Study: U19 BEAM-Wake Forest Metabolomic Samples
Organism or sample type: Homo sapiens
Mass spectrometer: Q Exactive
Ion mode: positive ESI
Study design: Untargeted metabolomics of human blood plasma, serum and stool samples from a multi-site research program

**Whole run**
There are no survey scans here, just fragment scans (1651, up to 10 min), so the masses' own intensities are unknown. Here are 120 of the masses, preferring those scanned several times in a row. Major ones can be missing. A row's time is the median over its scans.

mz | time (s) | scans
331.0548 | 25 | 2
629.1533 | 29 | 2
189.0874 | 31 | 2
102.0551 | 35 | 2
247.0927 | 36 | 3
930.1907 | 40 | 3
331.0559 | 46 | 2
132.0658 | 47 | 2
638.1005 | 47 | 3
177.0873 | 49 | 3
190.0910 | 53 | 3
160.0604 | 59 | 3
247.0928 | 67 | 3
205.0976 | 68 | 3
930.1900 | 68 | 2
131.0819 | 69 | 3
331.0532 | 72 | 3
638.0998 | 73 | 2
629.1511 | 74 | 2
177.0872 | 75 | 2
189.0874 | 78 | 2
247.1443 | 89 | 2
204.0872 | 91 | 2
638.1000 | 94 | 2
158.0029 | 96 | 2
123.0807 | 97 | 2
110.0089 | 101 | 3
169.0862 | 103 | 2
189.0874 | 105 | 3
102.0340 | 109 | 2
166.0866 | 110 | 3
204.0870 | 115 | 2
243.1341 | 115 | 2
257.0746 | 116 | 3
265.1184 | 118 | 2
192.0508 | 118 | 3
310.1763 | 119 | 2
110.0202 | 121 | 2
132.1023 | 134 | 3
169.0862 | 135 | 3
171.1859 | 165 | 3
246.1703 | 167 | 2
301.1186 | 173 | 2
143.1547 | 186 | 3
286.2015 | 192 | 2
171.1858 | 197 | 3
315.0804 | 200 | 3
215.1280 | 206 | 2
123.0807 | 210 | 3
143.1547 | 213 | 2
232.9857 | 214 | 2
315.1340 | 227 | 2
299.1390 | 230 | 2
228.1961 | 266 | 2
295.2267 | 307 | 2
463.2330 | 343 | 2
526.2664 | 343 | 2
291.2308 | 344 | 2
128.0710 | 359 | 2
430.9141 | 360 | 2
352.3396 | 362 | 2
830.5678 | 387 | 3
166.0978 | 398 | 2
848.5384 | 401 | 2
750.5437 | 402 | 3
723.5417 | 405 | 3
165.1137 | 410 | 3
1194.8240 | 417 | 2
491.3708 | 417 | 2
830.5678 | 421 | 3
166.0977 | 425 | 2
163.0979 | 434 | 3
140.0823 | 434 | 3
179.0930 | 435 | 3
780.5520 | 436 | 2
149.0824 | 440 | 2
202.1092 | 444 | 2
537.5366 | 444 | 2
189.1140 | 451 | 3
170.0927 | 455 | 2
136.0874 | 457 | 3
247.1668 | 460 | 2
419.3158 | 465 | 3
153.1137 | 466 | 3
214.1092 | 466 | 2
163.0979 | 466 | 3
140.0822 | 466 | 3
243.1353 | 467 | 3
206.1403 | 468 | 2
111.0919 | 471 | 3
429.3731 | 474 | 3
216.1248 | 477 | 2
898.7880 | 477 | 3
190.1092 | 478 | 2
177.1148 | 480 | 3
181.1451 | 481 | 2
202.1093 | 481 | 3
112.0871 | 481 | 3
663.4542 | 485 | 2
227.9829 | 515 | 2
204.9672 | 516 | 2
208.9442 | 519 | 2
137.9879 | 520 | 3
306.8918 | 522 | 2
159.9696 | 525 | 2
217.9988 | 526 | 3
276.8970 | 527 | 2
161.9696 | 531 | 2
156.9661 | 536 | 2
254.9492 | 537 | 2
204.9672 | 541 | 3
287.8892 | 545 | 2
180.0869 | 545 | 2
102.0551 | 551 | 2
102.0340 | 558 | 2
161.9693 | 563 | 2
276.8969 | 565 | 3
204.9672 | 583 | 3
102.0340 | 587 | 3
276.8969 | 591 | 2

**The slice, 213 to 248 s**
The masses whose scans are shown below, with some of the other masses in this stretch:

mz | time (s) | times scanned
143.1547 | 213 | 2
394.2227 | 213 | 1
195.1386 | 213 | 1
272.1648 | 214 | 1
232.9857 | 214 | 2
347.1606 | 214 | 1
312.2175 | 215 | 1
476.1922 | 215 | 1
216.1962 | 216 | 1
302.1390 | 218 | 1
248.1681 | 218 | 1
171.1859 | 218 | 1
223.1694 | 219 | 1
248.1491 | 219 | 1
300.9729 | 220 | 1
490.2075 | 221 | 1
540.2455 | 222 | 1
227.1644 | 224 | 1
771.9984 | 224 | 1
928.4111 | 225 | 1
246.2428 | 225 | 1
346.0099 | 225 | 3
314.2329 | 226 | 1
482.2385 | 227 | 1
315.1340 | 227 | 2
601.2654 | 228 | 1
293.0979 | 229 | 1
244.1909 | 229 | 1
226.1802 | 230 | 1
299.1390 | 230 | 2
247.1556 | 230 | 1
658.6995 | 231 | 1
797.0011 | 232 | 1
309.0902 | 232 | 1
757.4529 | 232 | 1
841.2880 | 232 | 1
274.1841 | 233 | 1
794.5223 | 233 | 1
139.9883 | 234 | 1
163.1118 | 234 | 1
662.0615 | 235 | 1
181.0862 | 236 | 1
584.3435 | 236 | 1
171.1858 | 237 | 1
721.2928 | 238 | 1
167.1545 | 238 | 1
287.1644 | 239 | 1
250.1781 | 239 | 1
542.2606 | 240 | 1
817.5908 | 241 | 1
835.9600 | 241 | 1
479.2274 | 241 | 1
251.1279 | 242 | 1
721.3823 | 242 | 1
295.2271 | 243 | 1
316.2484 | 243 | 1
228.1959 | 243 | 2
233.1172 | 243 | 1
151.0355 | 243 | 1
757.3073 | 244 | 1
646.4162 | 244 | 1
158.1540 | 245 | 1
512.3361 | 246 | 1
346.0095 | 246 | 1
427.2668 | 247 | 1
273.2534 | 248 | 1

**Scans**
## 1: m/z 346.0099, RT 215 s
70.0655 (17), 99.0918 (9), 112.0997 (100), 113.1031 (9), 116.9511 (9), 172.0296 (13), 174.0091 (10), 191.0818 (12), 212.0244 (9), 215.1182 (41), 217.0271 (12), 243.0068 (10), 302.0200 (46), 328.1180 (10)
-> Neutral losses: CO2 to 302.0200. Low-mass fragments fit 99.0918 C5H11N2+, 70.0655 C4H8N+. Commonly read as 70.0655 (proline immonium), though other structures fit.

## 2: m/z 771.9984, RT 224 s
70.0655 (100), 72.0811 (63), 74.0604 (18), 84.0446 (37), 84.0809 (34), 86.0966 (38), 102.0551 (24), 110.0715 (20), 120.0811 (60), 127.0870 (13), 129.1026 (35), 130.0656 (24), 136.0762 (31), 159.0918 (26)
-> Low-mass fragments fit 159.0918 C10H11N2+, 136.0762 C8H10NO+, 130.0656 C9H8N+, 129.1026 C6H13N2O+, 127.0870 C6H11N2O+, 120.0811 C8H10N+, 110.0715 C5H8N3+, 102.0551 C4H8NO2+, 86.0966 C5H12N+, 84.0809 C5H10N+, 84.0446 C4H6NO+, 74.0604 C3H8NO+, 72.0811 C4H10N+, 70.0655 C4H8N+. Commonly read as 159.0918 (tryptophan immonium), 136.0762 (tyrosine immonium), 130.0656 (indole methylene), though other structures fit.

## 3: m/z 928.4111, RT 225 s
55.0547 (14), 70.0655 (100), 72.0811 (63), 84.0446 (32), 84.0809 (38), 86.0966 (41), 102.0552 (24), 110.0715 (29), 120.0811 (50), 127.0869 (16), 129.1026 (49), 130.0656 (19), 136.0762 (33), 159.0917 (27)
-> Low-mass fragments fit 159.0917 C10H11N2+, 136.0762 C8H10NO+, 130.0656 C9H8N+, 129.1026 C6H13N2O+, 127.0869 C6H11N2O+, 120.0811 C8H10N+, 110.0715 C5H8N3+, 102.0552 C4H8NO2+, 86.0966 C5H12N+, 84.0809 C5H10N+, 84.0446 C4H6NO+, 72.0811 C4H10N+, 70.0655 C4H8N+, 55.0547 C4H7+. Commonly read as 159.0917 (tryptophan immonium), 136.0762 (tyrosine immonium), 130.0656 (indole methylene), though other structures fit.

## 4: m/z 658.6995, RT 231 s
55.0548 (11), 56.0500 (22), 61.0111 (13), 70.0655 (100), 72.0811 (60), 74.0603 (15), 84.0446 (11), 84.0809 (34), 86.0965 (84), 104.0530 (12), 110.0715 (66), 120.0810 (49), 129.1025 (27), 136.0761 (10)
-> Low-mass fragments fit 136.0761 C8H10NO+, 129.1025 C6H13N2O+, 120.0810 C8H10N+, 110.0715 C5H8N3+, 86.0965 C5H12N+, 84.0809 C5H10N+, 84.0446 C4H6NO+, 74.0603 C3H8NO+, 72.0811 C4H10N+, 70.0655 C4H8N+, 56.0500 C3H6N+, 55.0548 C4H7+. Commonly read as 120.0810 (phenylalanine immonium), 110.0715 (histidine immonium), 86.0965 (leucine or isoleucine immonium), though other structures fit. Tentative formulas, best first: C44H88N3+ 0.19.

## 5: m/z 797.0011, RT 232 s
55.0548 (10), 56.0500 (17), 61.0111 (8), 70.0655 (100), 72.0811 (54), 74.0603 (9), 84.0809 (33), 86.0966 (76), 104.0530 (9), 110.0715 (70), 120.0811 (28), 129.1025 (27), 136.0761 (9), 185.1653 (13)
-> Low-mass fragments fit 136.0761 C8H10NO+, 129.1025 C6H13N2O+, 120.0811 C8H10N+, 110.0715 C5H8N3+, 86.0966 C5H12N+, 84.0809 C5H10N+, 74.0603 C3H8NO+, 72.0811 C4H10N+, 70.0655 C4H8N+, 56.0500 C3H6N+, 55.0548 C4H7+. Commonly read as 120.0811 (phenylalanine immonium), 110.0715 (histidine immonium), 86.0966 (leucine or isoleucine immonium), though other structures fit.

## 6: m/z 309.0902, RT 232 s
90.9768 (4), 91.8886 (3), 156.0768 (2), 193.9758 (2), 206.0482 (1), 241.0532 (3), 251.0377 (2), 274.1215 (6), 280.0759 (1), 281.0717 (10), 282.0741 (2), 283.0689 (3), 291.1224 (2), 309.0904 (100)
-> [M+H]+ of C17H13ClN4; best candidate, uncertain: alprazolam, Cc1nnc2n1-c1ccc(Cl)cc1C(c1ccccc1)=NC2. Estimated probability 0.64. Likely class: Benzodiazepines.
Ranked candidates for C17H13ClN4 [M+H]+: alprazolam, Cc1nnc2n1-c1ccc(Cl)cc1C(c1ccccc1)=NC2: 0.64; other: 0.36
Peak assignments: 206.0482 C10H9ClN3+ (C7H5N lost); 241.0532 C14H10ClN2+ (C3H4N2 lost); 251.0377 C15H8ClN2+ (C2H6N2 lost); 274.1215 C17H14N4+•; 281.0717 C16H12ClN3+•; 309.0904 C17H14ClN4+ precursor

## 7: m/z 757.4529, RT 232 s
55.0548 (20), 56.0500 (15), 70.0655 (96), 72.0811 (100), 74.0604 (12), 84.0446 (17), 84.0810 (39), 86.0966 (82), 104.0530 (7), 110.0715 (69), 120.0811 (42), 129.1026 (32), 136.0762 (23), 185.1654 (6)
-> Low-mass fragments fit 136.0762 C8H10NO+, 129.1026 C6H13N2O+, 120.0811 C8H10N+, 110.0715 C5H8N3+, 86.0966 C5H12N+, 84.0810 C5H10N+, 84.0446 C4H6NO+, 74.0604 C3H8NO+, 72.0811 C4H10N+, 70.0655 C4H8N+, 56.0500 C3H6N+, 55.0548 C4H7+. Commonly read as 136.0762 (tyrosine immonium), 120.0811 (phenylalanine immonium), 110.0715 (histidine immonium), though other structures fit.

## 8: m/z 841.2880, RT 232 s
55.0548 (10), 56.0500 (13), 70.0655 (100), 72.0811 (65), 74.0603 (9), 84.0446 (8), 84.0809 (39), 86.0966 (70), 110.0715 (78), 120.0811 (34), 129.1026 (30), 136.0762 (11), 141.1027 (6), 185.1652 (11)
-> Low-mass fragments fit 141.1027 C7H13N2O+, 136.0762 C8H10NO+, 129.1026 C6H13N2O+, 120.0811 C8H10N+, 110.0715 C5H8N3+, 86.0966 C5H12N+, 84.0809 C5H10N+, 84.0446 C4H6NO+, 74.0603 C3H8NO+, 72.0811 C4H10N+, 70.0655 C4H8N+, 56.0500 C3H6N+, 55.0548 C4H7+. Commonly read as 120.0811 (phenylalanine immonium), 110.0715 (histidine immonium), 86.0966 (leucine or isoleucine immonium), though other structures fit.

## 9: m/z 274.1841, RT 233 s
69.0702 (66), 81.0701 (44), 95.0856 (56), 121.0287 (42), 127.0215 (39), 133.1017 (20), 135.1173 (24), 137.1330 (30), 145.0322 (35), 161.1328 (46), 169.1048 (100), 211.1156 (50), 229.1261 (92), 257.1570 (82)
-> Ion formula C14H28NO2S+; adduct and structure open. Estimated probability 0.93.
Peak assignments: 69.0702 C5H9+; 81.0701 C6H9+ (C8H19NO2S lost); 95.0856 C7H11+ (C7H17NO2S lost); 127.0215 C6H7OS+; 133.1017 C10H13+; 135.1173 C10H15+; 137.1330 C10H17+ (C4H11NO2S lost); 145.0322 C6H9O2S+ (C8H19N lost); 161.1328 C12H17+; 169.1048 C10H17S+ (C4H11NO2 lost); 211.1156 C12H19OS+; 229.1261 C12H21O2S+ (C2H7N lost); 257.1570 C14H25O2S+ (NH3 lost)

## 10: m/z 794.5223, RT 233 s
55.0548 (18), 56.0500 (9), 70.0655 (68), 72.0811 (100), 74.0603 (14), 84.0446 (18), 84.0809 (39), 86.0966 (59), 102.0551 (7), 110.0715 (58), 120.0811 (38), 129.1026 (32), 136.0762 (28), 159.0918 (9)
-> Low-mass fragments fit 159.0918 C10H11N2+, 136.0762 C8H10NO+, 129.1026 C6H13N2O+, 120.0811 C8H10N+, 110.0715 C5H8N3+, 102.0551 C4H8NO2+, 86.0966 C5H12N+, 84.0809 C5H10N+, 84.0446 C4H6NO+, 74.0603 C3H8NO+, 72.0811 C4H10N+, 70.0655 C4H8N+, 56.0500 C3H6N+, 55.0548 C4H7+. Commonly read as 136.0762 (tyrosine immonium), 120.0811 (phenylalanine immonium), 110.0715 (histidine immonium), though other structures fit.

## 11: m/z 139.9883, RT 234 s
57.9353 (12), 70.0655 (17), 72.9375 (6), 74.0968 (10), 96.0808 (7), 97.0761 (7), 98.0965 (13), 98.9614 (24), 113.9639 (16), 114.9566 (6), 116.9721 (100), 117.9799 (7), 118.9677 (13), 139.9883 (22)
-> Reads as inorganic or metal-containing ion. Estimated probability 0.80.

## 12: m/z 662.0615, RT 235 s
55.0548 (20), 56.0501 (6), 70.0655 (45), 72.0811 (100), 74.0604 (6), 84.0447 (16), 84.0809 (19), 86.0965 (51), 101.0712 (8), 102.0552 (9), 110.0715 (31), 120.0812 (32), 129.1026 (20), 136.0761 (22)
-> Low-mass fragments fit 136.0761 C8H10NO+, 129.1026 C6H13N2O+, 120.0812 C8H10N+, 110.0715 C5H8N3+, 102.0552 C4H8NO2+, 101.0712 C4H9N2O+, 86.0965 C5H12N+, 84.0809 C5H10N+, 84.0447 C4H6NO+, 74.0604 C3H8NO+, 72.0811 C4H10N+, 70.0655 C4H8N+, 56.0501 C3H6N+, 55.0548 C4H7+. Commonly read as 136.0761 (tyrosine immonium), 120.0812 (phenylalanine immonium), 110.0715 (histidine immonium), though other structures fit.

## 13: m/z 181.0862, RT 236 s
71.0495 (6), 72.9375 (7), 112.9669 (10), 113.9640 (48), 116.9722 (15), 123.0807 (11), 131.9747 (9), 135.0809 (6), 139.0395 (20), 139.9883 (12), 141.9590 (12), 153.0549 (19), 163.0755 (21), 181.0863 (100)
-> Ion C10H13O3+, likely [M+H]+ of C10H12O3; structure open.

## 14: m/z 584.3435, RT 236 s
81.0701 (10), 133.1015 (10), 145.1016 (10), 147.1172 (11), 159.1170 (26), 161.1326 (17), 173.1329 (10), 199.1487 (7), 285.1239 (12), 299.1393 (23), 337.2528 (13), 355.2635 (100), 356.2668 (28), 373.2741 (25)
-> Ion C30H50NO10+, likely [M+NH4]+ of C30H46O10; structure open. Estimated probability 0.89. Likely class: Steroids and steroid derivatives.
Peak assignments: 81.0701 C6H9+; 133.1015 C10H13+; 145.1016 C11H13+; 147.1172 C11H15+; 159.1170 C12H15+; 161.1326 C12H17+; 173.1329 C13H17+; 199.1487 C15H19+; 355.2635 C24H35O2+; 373.2741 C24H37O3+

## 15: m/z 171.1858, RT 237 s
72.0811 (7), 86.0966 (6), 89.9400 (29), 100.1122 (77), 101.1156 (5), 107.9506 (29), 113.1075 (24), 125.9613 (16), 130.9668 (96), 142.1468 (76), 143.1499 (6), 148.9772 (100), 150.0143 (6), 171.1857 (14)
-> Ion formula C10H23N2+; adduct and structure open. A better scan would help confirm this. Much of the strong signal is not assigned to this ion.

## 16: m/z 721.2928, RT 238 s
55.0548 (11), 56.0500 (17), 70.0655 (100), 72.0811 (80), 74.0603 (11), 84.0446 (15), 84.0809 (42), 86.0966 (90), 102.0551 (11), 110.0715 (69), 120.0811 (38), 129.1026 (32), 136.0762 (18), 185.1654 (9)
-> Low-mass fragments fit 136.0762 C8H10NO+, 129.1026 C6H13N2O+, 120.0811 C8H10N+, 110.0715 C5H8N3+, 102.0551 C4H8NO2+, 86.0966 C5H12N+, 84.0809 C5H10N+, 84.0446 C4H6NO+, 74.0603 C3H8NO+, 72.0811 C4H10N+, 70.0655 C4H8N+, 56.0500 C3H6N+, 55.0548 C4H7+. Commonly read as 136.0762 (tyrosine immonium), 120.0811 (phenylalanine immonium), 110.0715 (histidine immonium), though other structures fit.

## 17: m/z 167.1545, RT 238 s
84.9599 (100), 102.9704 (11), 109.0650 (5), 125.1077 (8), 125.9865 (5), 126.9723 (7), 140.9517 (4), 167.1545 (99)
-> Tentative composition C10H19N2+. This spectrum alone may not be enough to confirm it.

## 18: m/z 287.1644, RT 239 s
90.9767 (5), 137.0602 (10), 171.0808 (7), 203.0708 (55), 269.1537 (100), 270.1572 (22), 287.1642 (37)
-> Ion C18H23O3+, likely [M+H]+ of C18H22O3; structure open. Estimated probability 0.89.
Ranked candidates for C18H22O3 [M+H]+: 4-hydroxyestrone, CC12CCC3c4ccc(O)c(O)c4CCC3C1CCC2=O: 0.11; 15alpha-hydroxyestrone, CC12CCC3c4ccc(O)cc4CCC3C1C(O)CC2=O: 0.06; Estrolactone, CC12CCC3c4ccc(O)cc4CCC3C1CCC(=O)O2: 0.04; other: 0.79
Peak assignments: 137.0602 C8H9O2+ (C10H14O lost); 171.0808 C12H11O+ (C6H12O2 lost); 203.0708 C12H11O3+ (C6H12 lost); 269.1537 C18H21O2+ (H2O lost); 287.1642 C18H23O3+ precursor

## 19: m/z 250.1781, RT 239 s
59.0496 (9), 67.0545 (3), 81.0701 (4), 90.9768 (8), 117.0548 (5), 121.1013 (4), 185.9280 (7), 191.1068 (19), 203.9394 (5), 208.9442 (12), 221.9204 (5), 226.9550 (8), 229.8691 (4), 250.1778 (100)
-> Ion formula C13H25NNaO2+; adduct and structure open. This ion alone may not settle the call.

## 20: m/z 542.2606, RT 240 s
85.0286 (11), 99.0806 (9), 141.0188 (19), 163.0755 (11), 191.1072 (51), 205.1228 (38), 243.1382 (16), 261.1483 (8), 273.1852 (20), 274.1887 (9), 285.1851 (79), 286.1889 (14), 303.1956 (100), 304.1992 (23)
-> Tentative composition C26H40NO11+. This ion alone may not settle the call. Estimated probability 0.65.
Peak assignments: 85.0286 C4H5O2+; 99.0806 C6H11O+; 141.0188 C6H5O4+; 163.0755 C10H11O2+; 191.1072 C12H15O2+; 205.1228 C13H17O2+; 243.1382 C16H19O2+; 261.1483 C16H21O3+; 273.1852 C18H25O2+; 285.1851 C19H25O2+; 303.1956 C19H27O3+

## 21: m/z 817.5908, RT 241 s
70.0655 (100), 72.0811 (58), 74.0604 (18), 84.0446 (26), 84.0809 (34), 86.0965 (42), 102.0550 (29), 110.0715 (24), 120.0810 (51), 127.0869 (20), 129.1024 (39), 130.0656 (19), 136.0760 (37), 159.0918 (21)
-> Low-mass fragments fit 159.0918 C10H11N2+, 136.0760 C8H10NO+, 130.0656 C9H8N+, 129.1024 C6H13N2O+, 127.0869 C6H11N2O+, 120.0810 C8H10N+, 110.0715 C5H8N3+, 102.0550 C4H8NO2+, 86.0965 C5H12N+, 84.0809 C5H10N+, 84.0446 C4H6NO+, 74.0604 C3H8NO+, 72.0811 C4H10N+, 70.0655 C4H8N+. Commonly read as 159.0918 (tryptophan immonium), 136.0760 (tyrosine immonium), 130.0656 (indole methylene), though other structures fit.

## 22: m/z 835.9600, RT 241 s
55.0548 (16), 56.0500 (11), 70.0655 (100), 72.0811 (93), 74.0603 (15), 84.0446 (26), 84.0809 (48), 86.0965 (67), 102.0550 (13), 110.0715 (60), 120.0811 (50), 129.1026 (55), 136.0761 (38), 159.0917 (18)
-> Low-mass fragments fit 159.0917 C10H11N2+, 136.0761 C8H10NO+, 129.1026 C6H13N2O+, 120.0811 C8H10N+, 110.0715 C5H8N3+, 102.0550 C4H8NO2+, 86.0965 C5H12N+, 84.0809 C5H10N+, 84.0446 C4H6NO+, 74.0603 C3H8NO+, 72.0811 C4H10N+, 70.0655 C4H8N+, 56.0500 C3H6N+, 55.0548 C4H7+. Commonly read as 159.0917 (tryptophan immonium), 136.0761 (tyrosine immonium), 120.0811 (phenylalanine immonium), though other structures fit.

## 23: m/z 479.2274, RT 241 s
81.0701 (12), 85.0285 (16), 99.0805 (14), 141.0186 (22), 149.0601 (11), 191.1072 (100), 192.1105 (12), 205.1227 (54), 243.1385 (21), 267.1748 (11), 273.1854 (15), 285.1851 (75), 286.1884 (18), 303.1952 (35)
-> Ion formula C25H35O9+; adduct and structure open. Estimated probability 0.92.
Peak assignments: 81.0701 C6H9+; 85.0285 C4H5O2+; 99.0805 C6H11O+; 141.0186 C6H5O4+; 149.0601 C9H9O2+; 191.1072 C12H15O2+; 205.1227 C13H17O2+; 243.1385 C16H19O2+; 267.1748 C19H23O+; 273.1854 C18H25O2+; 285.1851 C19H25O2+ (C6H10O7 lost); 303.1952 C19H27O3+ (C6H8O6 lost)

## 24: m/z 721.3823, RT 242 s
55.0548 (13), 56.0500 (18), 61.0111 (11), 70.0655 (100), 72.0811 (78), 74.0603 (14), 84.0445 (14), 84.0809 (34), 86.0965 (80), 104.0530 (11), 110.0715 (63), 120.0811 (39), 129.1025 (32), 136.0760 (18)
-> Low-mass fragments fit 136.0760 C8H10NO+, 129.1025 C6H13N2O+, 120.0811 C8H10N+, 110.0715 C5H8N3+, 86.0965 C5H12N+, 84.0809 C5H10N+, 84.0445 C4H6NO+, 74.0603 C3H8NO+, 72.0811 C4H10N+, 70.0655 C4H8N+, 56.0500 C3H6N+, 55.0548 C4H7+. Commonly read as 136.0760 (tyrosine immonium), 120.0811 (phenylalanine immonium), 110.0715 (histidine immonium), though other structures fit. Tentative formulas, best first: C40H57N4O4S2+ 0.09.

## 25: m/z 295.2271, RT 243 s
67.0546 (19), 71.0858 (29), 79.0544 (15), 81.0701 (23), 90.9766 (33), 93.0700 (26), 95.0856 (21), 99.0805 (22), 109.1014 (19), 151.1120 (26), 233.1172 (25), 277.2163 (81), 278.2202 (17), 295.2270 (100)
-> Ion C18H31O3+, likely [M+H]+ of C18H30O3; structure open. Estimated probability 0.88.
Peak assignments: 67.0546 C5H7+; 71.0858 C5H11+; 79.0544 C6H7+; 81.0701 C6H9+; 93.0700 C7H9+; 95.0856 C7H11+; 99.0805 C6H11O+ (C12H20O2 lost); 109.1014 C8H13+ (C10H18O3 lost); 151.1120 C10H15O+ (C8H16O2 lost); 277.2163 C18H29O2+ (H2O lost); 295.2270 C18H31O3+ precursor

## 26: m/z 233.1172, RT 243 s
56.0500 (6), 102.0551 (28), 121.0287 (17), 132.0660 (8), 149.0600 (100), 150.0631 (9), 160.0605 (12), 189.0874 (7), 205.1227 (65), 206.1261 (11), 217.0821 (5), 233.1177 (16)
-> [M+H-H2O]+ of C14H18O4; best candidate, uncertain: 5-(4-ethoxyphenyl)-3-methyl-5-oxopentanoic acid, CCOc1ccc(C(=O)CC(C)CC(=O)O)cc1. Estimated probability 0.53. Likely class: Organooxygen compounds.
Ranked candidates for C14H18O4 [M+H-H2O]+: 5-(4-ethoxyphenyl)-3-methyl-5-oxopentanoic acid, CCOc1ccc(C(=O)CC(C)CC(=O)O)cc1: 0.53; other: 0.47
Peak assignments: 121.0287 C7H5O2+ (C7H12O lost); 149.0600 C9H9O2+ (C5H8O lost); 205.1227 C13H17O2+ (CO lost); 233.1177 C14H17O3+ precursor

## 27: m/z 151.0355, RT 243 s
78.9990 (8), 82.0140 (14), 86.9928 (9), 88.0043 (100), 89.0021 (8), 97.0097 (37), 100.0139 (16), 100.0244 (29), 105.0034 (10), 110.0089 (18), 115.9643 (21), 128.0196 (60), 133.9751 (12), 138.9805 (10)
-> Likely magnesium adduct ion: MgC5H7N2O2+. A better scan would help confirm this. Estimated probability 0.77.

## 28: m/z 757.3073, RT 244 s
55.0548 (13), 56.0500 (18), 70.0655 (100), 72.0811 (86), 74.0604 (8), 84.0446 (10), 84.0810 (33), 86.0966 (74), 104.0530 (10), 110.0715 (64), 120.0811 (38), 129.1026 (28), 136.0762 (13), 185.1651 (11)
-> Low-mass fragments fit 136.0762 C8H10NO+, 129.1026 C6H13N2O+, 120.0811 C8H10N+, 110.0715 C5H8N3+, 86.0966 C5H12N+, 84.0810 C5H10N+, 84.0446 C4H6NO+, 74.0604 C3H8NO+, 72.0811 C4H10N+, 70.0655 C4H8N+, 56.0500 C3H6N+, 55.0548 C4H7+. Commonly read as 120.0811 (phenylalanine immonium), 110.0715 (histidine immonium), 86.0966 (leucine or isoleucine immonium), though other structures fit.

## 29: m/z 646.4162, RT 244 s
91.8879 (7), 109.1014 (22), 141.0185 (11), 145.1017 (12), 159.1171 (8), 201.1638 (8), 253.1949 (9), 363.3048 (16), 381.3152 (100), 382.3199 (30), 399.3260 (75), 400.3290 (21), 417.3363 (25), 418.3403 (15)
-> Ion C33H60NO11+, likely [M+NH4]+ of C33H56O11; structure open.

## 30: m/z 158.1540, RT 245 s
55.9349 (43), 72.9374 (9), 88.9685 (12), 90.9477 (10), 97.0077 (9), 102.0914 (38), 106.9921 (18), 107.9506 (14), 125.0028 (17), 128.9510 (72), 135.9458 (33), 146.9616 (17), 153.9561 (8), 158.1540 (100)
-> Ion formula C9H20NO+; adduct and structure open. A better scan would help confirm this. Much of the strong signal is not assigned to this ion.

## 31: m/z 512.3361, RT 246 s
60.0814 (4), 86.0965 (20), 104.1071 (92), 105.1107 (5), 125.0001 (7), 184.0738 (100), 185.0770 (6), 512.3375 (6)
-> Tentatively the lipid LPC 16:0;O (C24H50NO8P, [M+H]+). Estimated probability 0.99.
Peak assignments: 60.0814 C3H10N+; 86.0965 C5H12N+; 104.1071 C5H14NO+; 125.0001 C2H6O4P+; 184.0738 C5H15NO4P+; 512.3375 C24H51NO8P+ precursor

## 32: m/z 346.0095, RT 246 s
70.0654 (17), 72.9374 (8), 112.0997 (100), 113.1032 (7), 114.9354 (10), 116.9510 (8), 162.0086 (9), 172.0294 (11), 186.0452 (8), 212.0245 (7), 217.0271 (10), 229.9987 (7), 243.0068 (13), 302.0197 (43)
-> Likely iron adduct ion: FeC10H14N2O8+. A better scan would help confirm this. Estimated probability 0.70.

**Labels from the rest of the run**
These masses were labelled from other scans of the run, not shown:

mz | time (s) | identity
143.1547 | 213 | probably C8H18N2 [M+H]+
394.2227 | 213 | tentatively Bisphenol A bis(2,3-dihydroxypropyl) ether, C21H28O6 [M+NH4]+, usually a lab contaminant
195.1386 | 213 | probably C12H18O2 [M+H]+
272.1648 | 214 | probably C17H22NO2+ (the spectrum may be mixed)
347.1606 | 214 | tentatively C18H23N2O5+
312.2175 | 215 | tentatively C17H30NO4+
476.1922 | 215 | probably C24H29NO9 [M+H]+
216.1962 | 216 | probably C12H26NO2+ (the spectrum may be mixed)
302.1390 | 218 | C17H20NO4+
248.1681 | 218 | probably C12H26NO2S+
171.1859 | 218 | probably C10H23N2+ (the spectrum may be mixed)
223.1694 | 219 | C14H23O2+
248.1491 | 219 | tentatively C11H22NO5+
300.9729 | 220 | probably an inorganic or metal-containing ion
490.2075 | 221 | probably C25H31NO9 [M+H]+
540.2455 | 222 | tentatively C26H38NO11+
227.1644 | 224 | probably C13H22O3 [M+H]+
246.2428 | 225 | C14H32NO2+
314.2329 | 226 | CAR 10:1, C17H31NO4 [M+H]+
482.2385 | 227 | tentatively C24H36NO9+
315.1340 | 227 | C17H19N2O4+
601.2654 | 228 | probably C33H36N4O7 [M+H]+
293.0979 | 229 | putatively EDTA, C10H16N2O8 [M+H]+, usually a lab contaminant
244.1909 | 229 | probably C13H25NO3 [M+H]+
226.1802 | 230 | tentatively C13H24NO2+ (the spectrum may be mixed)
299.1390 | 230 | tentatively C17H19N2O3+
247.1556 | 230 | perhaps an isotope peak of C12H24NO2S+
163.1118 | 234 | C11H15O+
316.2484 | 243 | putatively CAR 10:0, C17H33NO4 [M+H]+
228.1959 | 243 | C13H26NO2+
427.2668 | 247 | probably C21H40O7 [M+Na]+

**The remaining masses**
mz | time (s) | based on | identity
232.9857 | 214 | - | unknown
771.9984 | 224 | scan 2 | unknown
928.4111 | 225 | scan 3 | unknown
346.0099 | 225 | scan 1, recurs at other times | unknown (perhaps background, or a peak's tail)
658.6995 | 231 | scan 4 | unknown
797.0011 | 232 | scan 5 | unknown
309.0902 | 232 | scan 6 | tentatively alprazolam, C17H13ClN4 [M+H]+
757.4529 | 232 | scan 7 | unknown
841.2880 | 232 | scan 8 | unknown
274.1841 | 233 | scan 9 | C14H28NO2S+
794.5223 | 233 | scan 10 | unknown
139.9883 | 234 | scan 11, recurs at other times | probably an inorganic or metal-containing ion (perhaps background, or a peak's tail)
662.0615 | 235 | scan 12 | unknown
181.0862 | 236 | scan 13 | probably C10H12O3 [M+H]+
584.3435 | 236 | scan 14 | probably C30H46O10 [M+NH4]+
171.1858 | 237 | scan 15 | probably C10H23N2+ (the spectrum may be mixed)
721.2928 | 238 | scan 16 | unknown
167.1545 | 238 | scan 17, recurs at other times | tentatively C10H19N2+ (perhaps background, or a peak's tail)
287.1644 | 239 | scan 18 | probably C18H22O3 [M+H]+
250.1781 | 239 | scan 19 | probably C13H25NNaO2+
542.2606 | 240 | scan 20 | tentatively C26H40NO11+
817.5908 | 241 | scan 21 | unknown
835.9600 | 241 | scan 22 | unknown
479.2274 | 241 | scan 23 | C25H35O9+
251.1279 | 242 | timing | probably [M+H]+ of the molecule that gives 233.1172 (C14H18O4)
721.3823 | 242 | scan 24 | unknown
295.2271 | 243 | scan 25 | probably C18H30O3 [M+H]+
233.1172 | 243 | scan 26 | tentatively 5-(4-ethoxyphenyl)-3-methyl-5-oxopentanoic acid, C14H18O4 [M+H-H2O]+
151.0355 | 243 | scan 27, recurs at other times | probably a magnesium adduct ion (perhaps background, or a peak's tail)
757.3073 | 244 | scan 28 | unknown
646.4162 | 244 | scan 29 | probably C33H56O11 [M+NH4]+
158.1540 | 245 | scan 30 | probably C9H20NO+ (the spectrum may be mixed)
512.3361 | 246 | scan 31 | tentatively LPC 16:0;O, C24H50NO8P [M+H]+
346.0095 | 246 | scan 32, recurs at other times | probably an iron adduct ion (perhaps background, or a peak's tail)
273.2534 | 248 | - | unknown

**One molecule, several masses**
- At 243 s, 2 masses probably come from one molecule, tentatively 5-(4-ethoxyphenyl)-3-methyl-5-oxopentanoic acid (C14H18O4): 233.1172 [M+H-H2O]+ and 251.1279 [M+H]+.